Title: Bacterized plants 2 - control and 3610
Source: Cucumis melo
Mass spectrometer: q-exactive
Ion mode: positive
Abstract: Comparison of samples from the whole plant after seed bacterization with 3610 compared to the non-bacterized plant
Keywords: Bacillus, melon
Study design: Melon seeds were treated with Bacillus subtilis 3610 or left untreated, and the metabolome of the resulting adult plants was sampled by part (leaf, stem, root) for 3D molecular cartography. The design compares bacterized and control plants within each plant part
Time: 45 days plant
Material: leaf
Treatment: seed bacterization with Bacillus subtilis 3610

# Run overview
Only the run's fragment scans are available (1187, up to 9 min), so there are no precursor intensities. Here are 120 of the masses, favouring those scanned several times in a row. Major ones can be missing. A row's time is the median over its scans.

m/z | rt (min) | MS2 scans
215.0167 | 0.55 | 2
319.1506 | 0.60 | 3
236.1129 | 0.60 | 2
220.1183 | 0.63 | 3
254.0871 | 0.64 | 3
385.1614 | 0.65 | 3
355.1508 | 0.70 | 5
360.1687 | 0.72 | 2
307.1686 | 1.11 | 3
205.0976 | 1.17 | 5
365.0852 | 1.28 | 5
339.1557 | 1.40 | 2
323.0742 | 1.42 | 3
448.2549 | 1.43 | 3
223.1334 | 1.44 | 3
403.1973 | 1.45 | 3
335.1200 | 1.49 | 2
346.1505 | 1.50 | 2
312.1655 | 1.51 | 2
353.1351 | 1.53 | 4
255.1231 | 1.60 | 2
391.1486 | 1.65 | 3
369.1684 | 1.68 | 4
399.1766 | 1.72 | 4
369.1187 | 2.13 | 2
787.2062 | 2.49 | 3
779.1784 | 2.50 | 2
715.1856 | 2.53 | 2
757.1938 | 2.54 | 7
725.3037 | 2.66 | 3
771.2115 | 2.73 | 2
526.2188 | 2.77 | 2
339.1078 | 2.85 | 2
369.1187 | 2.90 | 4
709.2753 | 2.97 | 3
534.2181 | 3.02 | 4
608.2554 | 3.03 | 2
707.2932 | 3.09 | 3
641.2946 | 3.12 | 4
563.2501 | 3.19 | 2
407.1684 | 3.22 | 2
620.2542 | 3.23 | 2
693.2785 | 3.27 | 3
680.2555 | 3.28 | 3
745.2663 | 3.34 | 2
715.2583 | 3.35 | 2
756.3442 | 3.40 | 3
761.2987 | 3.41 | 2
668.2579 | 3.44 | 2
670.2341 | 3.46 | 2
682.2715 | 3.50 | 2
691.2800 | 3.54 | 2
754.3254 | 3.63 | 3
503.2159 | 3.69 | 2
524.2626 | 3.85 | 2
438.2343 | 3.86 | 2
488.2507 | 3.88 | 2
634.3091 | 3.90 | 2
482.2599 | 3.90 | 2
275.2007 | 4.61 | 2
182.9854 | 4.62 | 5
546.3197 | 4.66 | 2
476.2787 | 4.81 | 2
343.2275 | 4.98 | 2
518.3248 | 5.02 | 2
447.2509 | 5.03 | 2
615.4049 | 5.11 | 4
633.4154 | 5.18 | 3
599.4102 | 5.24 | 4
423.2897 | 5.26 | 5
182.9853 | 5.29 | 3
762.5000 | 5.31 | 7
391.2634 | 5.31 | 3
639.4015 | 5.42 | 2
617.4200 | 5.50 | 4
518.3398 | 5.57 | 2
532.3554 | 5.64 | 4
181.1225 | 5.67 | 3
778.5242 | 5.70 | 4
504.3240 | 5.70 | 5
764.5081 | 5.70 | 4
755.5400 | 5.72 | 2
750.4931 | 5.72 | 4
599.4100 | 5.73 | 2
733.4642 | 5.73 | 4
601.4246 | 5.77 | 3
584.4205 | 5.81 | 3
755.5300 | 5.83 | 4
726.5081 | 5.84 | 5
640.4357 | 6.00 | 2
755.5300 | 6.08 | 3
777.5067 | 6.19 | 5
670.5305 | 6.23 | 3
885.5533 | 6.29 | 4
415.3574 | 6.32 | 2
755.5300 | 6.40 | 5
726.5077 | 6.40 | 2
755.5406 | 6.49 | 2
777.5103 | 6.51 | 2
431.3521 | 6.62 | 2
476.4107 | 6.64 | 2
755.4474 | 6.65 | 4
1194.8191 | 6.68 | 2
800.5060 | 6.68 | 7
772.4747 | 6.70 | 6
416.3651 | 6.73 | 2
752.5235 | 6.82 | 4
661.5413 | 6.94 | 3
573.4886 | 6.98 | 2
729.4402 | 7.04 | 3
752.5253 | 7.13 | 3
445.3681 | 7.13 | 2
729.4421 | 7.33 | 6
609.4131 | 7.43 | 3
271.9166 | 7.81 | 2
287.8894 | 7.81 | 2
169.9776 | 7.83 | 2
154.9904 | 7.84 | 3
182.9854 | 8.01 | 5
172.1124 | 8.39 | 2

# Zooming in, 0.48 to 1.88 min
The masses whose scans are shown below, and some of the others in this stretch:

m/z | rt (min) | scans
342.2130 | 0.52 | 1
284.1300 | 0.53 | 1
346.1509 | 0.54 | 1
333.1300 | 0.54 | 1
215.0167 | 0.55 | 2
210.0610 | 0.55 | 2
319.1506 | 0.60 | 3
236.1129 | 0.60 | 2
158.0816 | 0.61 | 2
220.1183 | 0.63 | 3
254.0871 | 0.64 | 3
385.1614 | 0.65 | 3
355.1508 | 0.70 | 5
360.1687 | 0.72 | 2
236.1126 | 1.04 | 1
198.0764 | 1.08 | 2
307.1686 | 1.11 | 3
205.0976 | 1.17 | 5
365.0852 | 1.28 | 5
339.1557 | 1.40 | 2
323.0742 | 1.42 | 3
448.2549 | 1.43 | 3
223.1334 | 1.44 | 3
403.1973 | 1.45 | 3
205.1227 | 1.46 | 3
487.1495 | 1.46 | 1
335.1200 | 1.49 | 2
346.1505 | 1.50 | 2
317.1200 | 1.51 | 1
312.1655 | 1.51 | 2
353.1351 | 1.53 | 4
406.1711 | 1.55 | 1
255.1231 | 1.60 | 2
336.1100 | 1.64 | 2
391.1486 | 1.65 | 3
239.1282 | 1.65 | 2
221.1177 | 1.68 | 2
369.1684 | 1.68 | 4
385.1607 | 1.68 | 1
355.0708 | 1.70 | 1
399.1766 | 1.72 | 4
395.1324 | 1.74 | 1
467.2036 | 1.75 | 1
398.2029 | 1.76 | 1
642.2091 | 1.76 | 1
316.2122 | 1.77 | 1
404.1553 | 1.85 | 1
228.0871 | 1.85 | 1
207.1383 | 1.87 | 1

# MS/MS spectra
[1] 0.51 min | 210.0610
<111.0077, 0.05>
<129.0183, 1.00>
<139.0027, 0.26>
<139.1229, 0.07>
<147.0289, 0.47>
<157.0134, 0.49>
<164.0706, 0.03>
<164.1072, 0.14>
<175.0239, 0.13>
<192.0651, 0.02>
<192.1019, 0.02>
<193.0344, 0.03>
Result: Citric acid, C6H8O7, [M+NH4]+, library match (level 2). SMILES O=C(O)CC(O)(CC(=O)O)C(=O)O.
Peak assignments: m/z 111.0077 C5H3O3+; m/z 129.0183 C5H5O4+; m/z 147.0289 C5H7O5+ (CH5NO2 lost); m/z 157.0134 C6H5O5+ (2 H2O + NH3 lost); m/z 175.0239 C6H7O6+ (H2O + NH3 lost); m/z 193.0344 C6H9O7+ (NH3 lost)

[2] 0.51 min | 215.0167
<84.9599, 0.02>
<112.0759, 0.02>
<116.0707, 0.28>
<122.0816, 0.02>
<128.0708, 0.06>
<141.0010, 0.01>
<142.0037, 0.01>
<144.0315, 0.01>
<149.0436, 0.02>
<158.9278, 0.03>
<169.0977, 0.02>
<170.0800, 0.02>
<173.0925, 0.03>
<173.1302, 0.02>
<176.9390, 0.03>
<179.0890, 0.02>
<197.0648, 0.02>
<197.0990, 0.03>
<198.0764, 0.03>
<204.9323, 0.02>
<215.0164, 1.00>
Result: Comes out with scan 1, and the two masses fit one molecule, C6H8O7, as [M+NH4]+ there and [M+Na]+ here. Without that clue: Likely inorganic or metal-containing ion. A better scan would help confirm this. (p = 0.78)

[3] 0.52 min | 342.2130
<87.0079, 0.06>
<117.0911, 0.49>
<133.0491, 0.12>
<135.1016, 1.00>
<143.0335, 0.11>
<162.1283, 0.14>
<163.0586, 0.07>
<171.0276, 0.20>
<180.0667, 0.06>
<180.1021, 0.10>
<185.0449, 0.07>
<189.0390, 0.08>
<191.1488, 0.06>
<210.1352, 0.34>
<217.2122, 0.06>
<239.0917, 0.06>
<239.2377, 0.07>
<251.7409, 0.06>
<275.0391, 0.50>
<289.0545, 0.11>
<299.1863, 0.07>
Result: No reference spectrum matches. Formula: undetermined. Fragments with one fitting formula: 135.1016 C6H15O3+, 117.0911 C6H13O2+, 87.0079 C3H3O3+.

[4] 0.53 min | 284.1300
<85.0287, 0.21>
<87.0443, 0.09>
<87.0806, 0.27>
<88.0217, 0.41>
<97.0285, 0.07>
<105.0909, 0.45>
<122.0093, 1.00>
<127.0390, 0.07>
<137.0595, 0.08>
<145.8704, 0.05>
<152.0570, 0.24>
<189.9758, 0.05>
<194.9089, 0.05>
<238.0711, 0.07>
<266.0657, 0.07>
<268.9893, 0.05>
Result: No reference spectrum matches. Formula: undetermined. Fragments with one fitting formula: 127.0390 C6H7O3+, 105.0909 C5H13O2+, 97.0285 C5H5O2+, 87.0806 C5H11O+, 87.0443 C4H7O2+, 85.0287 C4H5O2+.

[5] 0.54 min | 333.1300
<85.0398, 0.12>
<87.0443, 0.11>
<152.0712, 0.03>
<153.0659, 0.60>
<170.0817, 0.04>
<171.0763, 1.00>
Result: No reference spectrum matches. Formula candidates: C13H21N2O8+, score 0.88; C14H25N2O3S2+, score 0.10. If right, neutral C13H20N2O8, [M+H]+. Assuming C13H21N2O8+: fragments: 171.0763 C7H11N2O3+, 170.0817 C8H12NO3+, 153.0659 C7H9N2O2+, 87.0443 C4H7O2+, 85.0398 C3H5N2O+. Precursor loses C6H10O5 to 171.0763, C6H12O6 to 153.0659.

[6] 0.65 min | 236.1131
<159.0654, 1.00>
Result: [M+NH4]+ of C9H14O6; a weak lead is triacetin, CC(=O)OCC(COC(C)=O)OC(C)=O or something close to it. (p = 0.52).
Chance of each structure for C9H14O6 [M+NH4]+: triacetin, CC(=O)OCC(COC(C)=O)OC(C)=O 41%; dimethyl 3-acetyloxypentanedioate, COC(=O)CC(CC(=O)OC)OC(C)=O 3%; something else 56%
Peak assignments: m/z 159.0654 C7H11O4+ (C2H7NO2 lost)

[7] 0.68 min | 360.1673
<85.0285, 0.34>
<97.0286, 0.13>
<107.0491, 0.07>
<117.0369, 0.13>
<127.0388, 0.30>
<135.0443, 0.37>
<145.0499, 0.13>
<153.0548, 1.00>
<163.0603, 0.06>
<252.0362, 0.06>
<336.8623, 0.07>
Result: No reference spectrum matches. Formula: undetermined. Fragments with one fitting formula: 163.0603 C6H11O5+, 153.0548 C8H9O3+, 145.0499 C6H9O4+, 127.0388 C6H7O3+, 107.0491 C7H7O+, 97.0286 C5H5O2+, 85.0285 C4H5O2+.

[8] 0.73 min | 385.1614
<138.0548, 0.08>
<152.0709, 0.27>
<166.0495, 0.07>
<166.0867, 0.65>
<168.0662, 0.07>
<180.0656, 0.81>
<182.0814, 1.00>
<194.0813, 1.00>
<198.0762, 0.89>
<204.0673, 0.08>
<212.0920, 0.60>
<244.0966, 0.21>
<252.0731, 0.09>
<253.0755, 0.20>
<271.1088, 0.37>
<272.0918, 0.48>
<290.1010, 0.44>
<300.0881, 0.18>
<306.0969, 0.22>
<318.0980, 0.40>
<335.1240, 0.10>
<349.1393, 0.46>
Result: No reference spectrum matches. Formula candidates: C17H25N2O8+, score 0.48. Precursor loses 2 H2O to 349.1393, C8H13NO5 to 182.0814. Fragments with one fitting formula: 168.0662 C8H10NO3+, 166.0867 C9H12NO2+, 152.0709 C8H10NO2+, 138.0548 C7H8NO2+.

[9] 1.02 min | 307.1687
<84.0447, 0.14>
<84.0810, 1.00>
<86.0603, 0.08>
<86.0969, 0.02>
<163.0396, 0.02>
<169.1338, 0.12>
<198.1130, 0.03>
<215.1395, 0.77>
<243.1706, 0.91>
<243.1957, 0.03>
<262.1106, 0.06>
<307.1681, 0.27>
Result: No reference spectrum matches. Formula candidates: C13H27N2O4S+, score 0.52. If right, neutral C13H26N2O4S, [M+H]+. Assuming C13H27N2O4S+: assigned product ions: 262.1106 C11H20NO4S+, 243.1706 C12H23N2O3+, 215.1395 C10H19N2O3+, 169.1338 C9H17N2O+, 86.0603 C4H8NO+, 84.0810 C5H10N+, 84.0447 C4H6NO+.

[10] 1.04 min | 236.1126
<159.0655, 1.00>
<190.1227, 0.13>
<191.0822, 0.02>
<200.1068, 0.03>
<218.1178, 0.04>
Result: [M+NH4]+ of C9H14O6, probably triacetin, CC(=O)OCC(COC(C)=O)OC(C)=O. (p = 0.89).
Chance of each structure for C9H14O6 [M+NH4]+: triacetin, CC(=O)OCC(COC(C)=O)OC(C)=O 89%; something else 11%
Peak assignments: m/z 159.0655 C7H11O4+ (C2H7NO2 lost)

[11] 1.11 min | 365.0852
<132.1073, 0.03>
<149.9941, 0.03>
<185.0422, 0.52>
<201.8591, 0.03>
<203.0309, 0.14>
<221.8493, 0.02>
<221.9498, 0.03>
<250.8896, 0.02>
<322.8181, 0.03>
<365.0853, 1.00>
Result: [M+Na]+ of C15H18O9; a weak lead is Caffeic acid hexoside, O=C(C=Cc1ccc(O)c(O)c1)OC1OC(CO)C(O)C(O)C1O or something close to it. (p = 0.57).
Chance of each structure for C15H18O9 [M+Na]+: Caffeic acid hexoside, O=C(C=Cc1ccc(O)c(O)c1)OC1OC(CO)C(O)C(O)C1O 26%; Glucocaffeic acid, O=C(O)C=Cc1ccc(OC2OC(CO)C(O)C(O)C2O)c(O)c1 7%; O=C(O)C(=Cc1ccc(O)cc1)OC1OC(CO)C(O)C(O)C1O 4%; something else 63%
Peak assignments: m/z 185.0422 C6H10NaO5+; m/z 203.0309 C9H8NaO4+; m/z 365.0853 C15H18NaO9+ precursor

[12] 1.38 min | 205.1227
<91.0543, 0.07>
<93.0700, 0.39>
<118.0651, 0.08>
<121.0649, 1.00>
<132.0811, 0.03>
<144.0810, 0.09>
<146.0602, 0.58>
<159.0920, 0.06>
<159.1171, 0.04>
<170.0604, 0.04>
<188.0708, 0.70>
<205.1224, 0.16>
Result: Ion formula C13H17O2+; adduct and structure open. A better scan would help confirm this. (p = 0.98).
Peak assignments: m/z 91.0543 C7H7+; m/z 93.0700 C7H9+; m/z 121.0649 C8H9O+ (C5H8O lost); m/z 159.1171 C12H15+ (CH2O2 lost); m/z 205.1224 C13H17O2+ precursor

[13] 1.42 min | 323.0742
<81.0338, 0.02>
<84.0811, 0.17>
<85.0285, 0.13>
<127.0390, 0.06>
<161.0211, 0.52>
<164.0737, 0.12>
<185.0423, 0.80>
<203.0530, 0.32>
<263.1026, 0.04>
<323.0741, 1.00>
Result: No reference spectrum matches. Formula: undetermined. Precursor loses C6H10O5 to 161.0211. Fragments with one fitting formula: 127.0390 C6H7O3+, 85.0285 C4H5O2+, 84.0811 C5H10N+. Commonly read as 84.0811 (lysine or pipecolate immonium), though other structures fit.

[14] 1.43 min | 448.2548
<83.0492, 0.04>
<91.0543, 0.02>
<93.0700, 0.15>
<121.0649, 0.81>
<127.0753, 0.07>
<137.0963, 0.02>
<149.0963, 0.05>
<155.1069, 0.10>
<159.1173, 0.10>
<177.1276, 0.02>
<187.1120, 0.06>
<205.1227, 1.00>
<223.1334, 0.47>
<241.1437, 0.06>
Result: Best ion formula, uncertain: C21H38NO9+. (p = 0.60).
Peak assignments: m/z 93.0700 C7H9+; m/z 121.0649 C8H9O+; m/z 127.0753 C7H11O2+; m/z 149.0963 C10H13O+; m/z 155.1069 C9H15O2+; m/z 159.1173 C12H15+; m/z 187.1120 C13H15O+; m/z 205.1227 C13H17O2+; m/z 223.1334 C13H19O3+; m/z 241.1437 C13H21O4+

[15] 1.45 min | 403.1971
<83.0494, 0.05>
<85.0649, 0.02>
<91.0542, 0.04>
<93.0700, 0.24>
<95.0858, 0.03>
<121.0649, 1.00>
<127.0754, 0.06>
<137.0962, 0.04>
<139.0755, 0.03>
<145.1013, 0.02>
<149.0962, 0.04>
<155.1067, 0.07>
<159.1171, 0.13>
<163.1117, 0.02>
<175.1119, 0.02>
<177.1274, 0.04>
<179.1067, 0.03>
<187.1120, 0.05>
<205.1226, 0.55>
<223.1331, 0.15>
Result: Likely formula C19H30O9 ([M+H]+, ion C19H31O9+). (p = 0.84).
Peak assignments: m/z 83.0494 C5H7O+; m/z 93.0700 C7H9+; m/z 121.0649 C8H9O+; m/z 127.0754 C7H11O2+; m/z 137.0962 C9H13O+; m/z 149.0962 C10H13O+; m/z 155.1067 C9H15O2+; m/z 159.1171 C12H15+; m/z 177.1274 C12H17O+; m/z 187.1120 C13H15O+; m/z 205.1226 C13H17O2+; m/z 223.1331 C13H19O3+

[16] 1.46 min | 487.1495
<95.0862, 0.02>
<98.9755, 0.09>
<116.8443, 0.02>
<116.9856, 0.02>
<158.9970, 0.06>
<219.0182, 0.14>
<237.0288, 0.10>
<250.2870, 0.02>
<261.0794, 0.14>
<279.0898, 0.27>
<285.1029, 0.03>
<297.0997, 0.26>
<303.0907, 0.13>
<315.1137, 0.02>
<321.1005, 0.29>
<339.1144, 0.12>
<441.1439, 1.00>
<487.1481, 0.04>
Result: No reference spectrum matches. Formula candidates: C19H27N4O9S+, score 0.17. Precursor loses CH2O2 to 441.1439.

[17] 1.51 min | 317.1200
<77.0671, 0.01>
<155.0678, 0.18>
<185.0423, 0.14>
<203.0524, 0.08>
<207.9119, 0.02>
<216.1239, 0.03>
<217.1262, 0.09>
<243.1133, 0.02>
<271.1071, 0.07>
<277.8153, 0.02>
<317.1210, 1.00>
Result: Likely formula C12H22O8 ([M+Na]+, ion C12H22NaO8+). (p = 0.83).
Peak assignments: m/z 155.0678 C6H12NaO3+; m/z 185.0423 C6H10NaO5+; m/z 203.0524 C6H12NaO6+; m/z 317.1210 C12H22NaO8+ precursor

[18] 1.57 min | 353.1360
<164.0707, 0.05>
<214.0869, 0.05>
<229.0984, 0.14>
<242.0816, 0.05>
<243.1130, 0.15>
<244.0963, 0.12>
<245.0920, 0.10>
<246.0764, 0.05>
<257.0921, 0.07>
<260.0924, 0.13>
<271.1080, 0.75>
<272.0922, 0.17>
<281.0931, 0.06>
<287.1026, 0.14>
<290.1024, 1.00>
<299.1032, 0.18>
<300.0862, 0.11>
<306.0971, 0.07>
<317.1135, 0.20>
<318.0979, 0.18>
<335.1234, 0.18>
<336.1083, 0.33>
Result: Likely formula C16H20N2O7 ([M+H]+, ion C16H21N2O7+). (p = 0.78).
Peak assignments: m/z 164.0707 C9H10NO2+; m/z 214.0869 C13H12NO2+; m/z 242.0816 C14H12NO3+; m/z 243.1130 C14H15N2O2+; m/z 244.0963 C14H14NO3+; m/z 245.0920 C13H13N2O3+; m/z 246.0764 C13H12NO4+; m/z 257.0921 C14H13N2O3+; m/z 260.0924 C14H14NO4+ (C2H7NO3 lost); m/z 271.1080 C15H15N2O3+; m/z 272.0922 C15H14NO4+; m/z 281.0931 C16H13N2O3+; m/z 287.1026 C15H15N2O4+; m/z 290.1024 C15H16NO5+ (CH5NO2 lost); m/z 299.1032 C16H15N2O4+ (3 H2O lost); m/z 300.0862 C16H14NO5+ (2 H2O + NH3 lost); m/z 306.0971 C15H16NO6+ (CH5NO lost); m/z 317.1135 C16H17N2O5+ (2 H2O lost); m/z 318.0979 C16H16NO6+ (H2O + NH3 lost); m/z 335.1234 C16H19N2O6+ (H2O lost); m/z 336.1083 C16H18NO7+ (NH3 lost)

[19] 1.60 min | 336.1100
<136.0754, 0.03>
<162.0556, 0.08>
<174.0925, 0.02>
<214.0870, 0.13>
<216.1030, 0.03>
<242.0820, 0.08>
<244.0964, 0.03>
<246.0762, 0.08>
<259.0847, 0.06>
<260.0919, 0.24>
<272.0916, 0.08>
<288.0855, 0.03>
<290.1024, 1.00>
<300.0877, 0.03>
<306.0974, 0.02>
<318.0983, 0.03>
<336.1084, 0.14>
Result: Likely formula C16H17NO7 ([M+H]+, ion C16H18NO7+). (p = 0.72).
Chance of each structure for C16H17NO7 [M+H]+: Salfredin A7, CC(C(=O)O)C1Cc2c(cc3c(c2O)CN(C(C)C(=O)O)C3=O)O1 15%; something else 85%
Peak assignments: m/z 162.0556 C9H8NO2+; m/z 214.0870 C13H12NO2+; m/z 242.0820 C14H12NO3+ (C2H6O4 lost); m/z 246.0762 C13H12NO4+ (C3H6O3 lost); m/z 260.0919 C14H14NO4+ (C2H4O3 lost); m/z 272.0916 C15H14NO4+ (CH2O2 + H2O lost); m/z 290.1024 C15H16NO5+ (CH2O2 lost); m/z 336.1084 C16H18NO7+ precursor

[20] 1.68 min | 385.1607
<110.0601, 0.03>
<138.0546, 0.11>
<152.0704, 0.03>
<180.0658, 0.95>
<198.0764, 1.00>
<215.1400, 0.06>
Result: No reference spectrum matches. Formula candidates: C17H25N2O8+, score 0.73. Assuming C17H25N2O8+: fragment formulas: 215.1400 C10H19N2O3+, 198.0764 C9H12NO4+, 180.0658 C9H10NO3+, 138.0546 C7H8NO2+.

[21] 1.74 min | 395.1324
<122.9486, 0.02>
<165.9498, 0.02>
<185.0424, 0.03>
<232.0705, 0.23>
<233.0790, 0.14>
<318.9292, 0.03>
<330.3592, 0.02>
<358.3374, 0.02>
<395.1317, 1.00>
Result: [M+Na]+ of C17H24O9; probably Syringin, COc1cc(C=CCO)cc(OC)c1OC1OC(CO)C(O)C(O)C1O or a near isomer. (p = 0.87).
Peak assignments: m/z 185.0424 C6H10NaO5+; m/z 232.0705 C11H13NaO4+•; m/z 233.0790 C11H14NaO4+; m/z 395.1317 C17H24NaO9+ precursor

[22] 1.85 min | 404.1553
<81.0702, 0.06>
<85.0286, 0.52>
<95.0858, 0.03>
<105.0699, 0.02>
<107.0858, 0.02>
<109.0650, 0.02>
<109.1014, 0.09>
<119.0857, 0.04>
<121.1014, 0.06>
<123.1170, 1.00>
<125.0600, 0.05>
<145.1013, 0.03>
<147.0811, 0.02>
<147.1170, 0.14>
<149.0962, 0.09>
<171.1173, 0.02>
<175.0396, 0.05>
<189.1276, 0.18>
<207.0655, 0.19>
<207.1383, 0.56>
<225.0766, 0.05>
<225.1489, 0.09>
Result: [M+NH4]+ of C17H22O10; a weak lead is Sinapic acid O-glucoside, COc1cc(C=CC(=O)O)cc(OC)c1OC1OC(CO)C(O)C(O)C1O or something close to it. (p = 0.52).
Chance of each structure for C17H22O10 [M+NH4]+: Sinapic acid O-glucoside, COc1cc(C=CC(=O)O)cc(OC)c1OC1OC(CO)C(O)C(O)C1O 25%; Sinapoylhexoside, COc1cc(C=CC(=O)OC2OC(CO)C(O)C(O)C2O)cc(OC)c1O 24%; something else 51%
Peak assignments: m/z 81.0702 C6H9+; m/z 85.0286 C4H5O2+; m/z 109.1014 C8H13+; m/z 119.0857 C9H11+; m/z 121.1014 C9H13+; m/z 123.1170 C9H15+; m/z 125.0600 C7H9O2+; m/z 147.1170 C11H15+; m/z 149.0962 C10H13O+; m/z 175.0396 C10H7O3+; m/z 189.1276 C13H17O+; m/z 207.0655 C11H11O4+; m/z 207.1383 C13H19O2+; m/z 225.0766 C11H13O5+; m/z 225.1489 C13H21O3+

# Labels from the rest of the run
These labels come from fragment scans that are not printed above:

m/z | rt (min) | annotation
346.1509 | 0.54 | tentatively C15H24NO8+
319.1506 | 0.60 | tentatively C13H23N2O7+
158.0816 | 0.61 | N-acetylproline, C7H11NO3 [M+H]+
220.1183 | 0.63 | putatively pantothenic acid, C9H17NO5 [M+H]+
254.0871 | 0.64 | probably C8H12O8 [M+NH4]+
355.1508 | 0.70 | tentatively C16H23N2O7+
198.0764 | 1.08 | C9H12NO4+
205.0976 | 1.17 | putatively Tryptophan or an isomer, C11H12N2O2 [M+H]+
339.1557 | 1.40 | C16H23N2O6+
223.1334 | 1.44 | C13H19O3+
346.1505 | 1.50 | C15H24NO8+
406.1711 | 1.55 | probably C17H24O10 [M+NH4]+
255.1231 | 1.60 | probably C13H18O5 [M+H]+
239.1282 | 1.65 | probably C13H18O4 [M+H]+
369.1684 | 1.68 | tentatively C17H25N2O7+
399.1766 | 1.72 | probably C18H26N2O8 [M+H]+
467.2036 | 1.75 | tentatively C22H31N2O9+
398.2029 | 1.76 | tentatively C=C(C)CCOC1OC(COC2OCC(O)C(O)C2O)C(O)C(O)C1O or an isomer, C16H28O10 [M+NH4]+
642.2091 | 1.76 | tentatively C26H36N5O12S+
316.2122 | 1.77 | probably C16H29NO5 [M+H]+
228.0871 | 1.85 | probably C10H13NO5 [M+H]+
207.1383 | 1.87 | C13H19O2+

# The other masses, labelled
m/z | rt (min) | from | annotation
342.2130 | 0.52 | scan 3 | unknown
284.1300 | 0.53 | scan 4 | unknown
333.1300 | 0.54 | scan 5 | unknown
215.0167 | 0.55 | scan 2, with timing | probably [M+Na]+ of the molecule that gives 210.0610 (putatively Citric acid)
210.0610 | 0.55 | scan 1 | putatively Citric acid, C6H8O7 [M+NH4]+
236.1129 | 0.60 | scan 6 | tentatively triacetin or an isomer, C9H14O6 [M+NH4]+
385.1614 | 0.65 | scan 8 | unknown
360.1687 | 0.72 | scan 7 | unknown
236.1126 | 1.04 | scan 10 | likely triacetin, C9H14O6 [M+NH4]+
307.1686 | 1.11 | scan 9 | unknown
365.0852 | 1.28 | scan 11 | tentatively Caffeic acid hexoside or an isomer, C15H18O9 [M+Na]+
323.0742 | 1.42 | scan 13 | unknown
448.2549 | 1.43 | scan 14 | tentatively C21H38NO9+
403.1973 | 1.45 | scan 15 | probably C19H30O9 [M+H]+
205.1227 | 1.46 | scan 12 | probably C13H17O2+
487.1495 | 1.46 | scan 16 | unknown
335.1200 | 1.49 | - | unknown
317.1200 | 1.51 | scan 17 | probably C12H22O8 [M+Na]+
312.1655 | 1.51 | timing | probably [M+NH4]+ of the molecule that gives 317.1200 (C12H22O8)
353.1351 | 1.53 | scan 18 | probably C16H20N2O7 [M+H]+
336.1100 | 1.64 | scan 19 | probably C16H17NO7 [M+H]+
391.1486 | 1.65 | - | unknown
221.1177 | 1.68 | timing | probably [M+H-H2O]+ of the molecule that gives 239.1282 (C13H18O4)
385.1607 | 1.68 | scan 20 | unknown
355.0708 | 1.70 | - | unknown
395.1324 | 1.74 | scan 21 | likely Syringin or an isomer, C17H24O9 [M+Na]+
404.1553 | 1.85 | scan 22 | tentatively Sinapic acid O-glucoside or an isomer, C17H22O10 [M+NH4]+

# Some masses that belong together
- At 0.55 min, 2 masses probably come from one molecule, putatively Citric acid (C6H8O7): 210.0610 [M+NH4]+ and 215.0167 [M+Na]+.
- At 1.51 min, 2 masses probably come from one molecule, C12H22O8: 317.1200 [M+Na]+ and 312.1655 [M+NH4]+.
- At 1.65 min, 2 masses probably come from one molecule, C13H18O4: 239.1282 [M+H]+ and 221.1177 [M+H-H2O]+.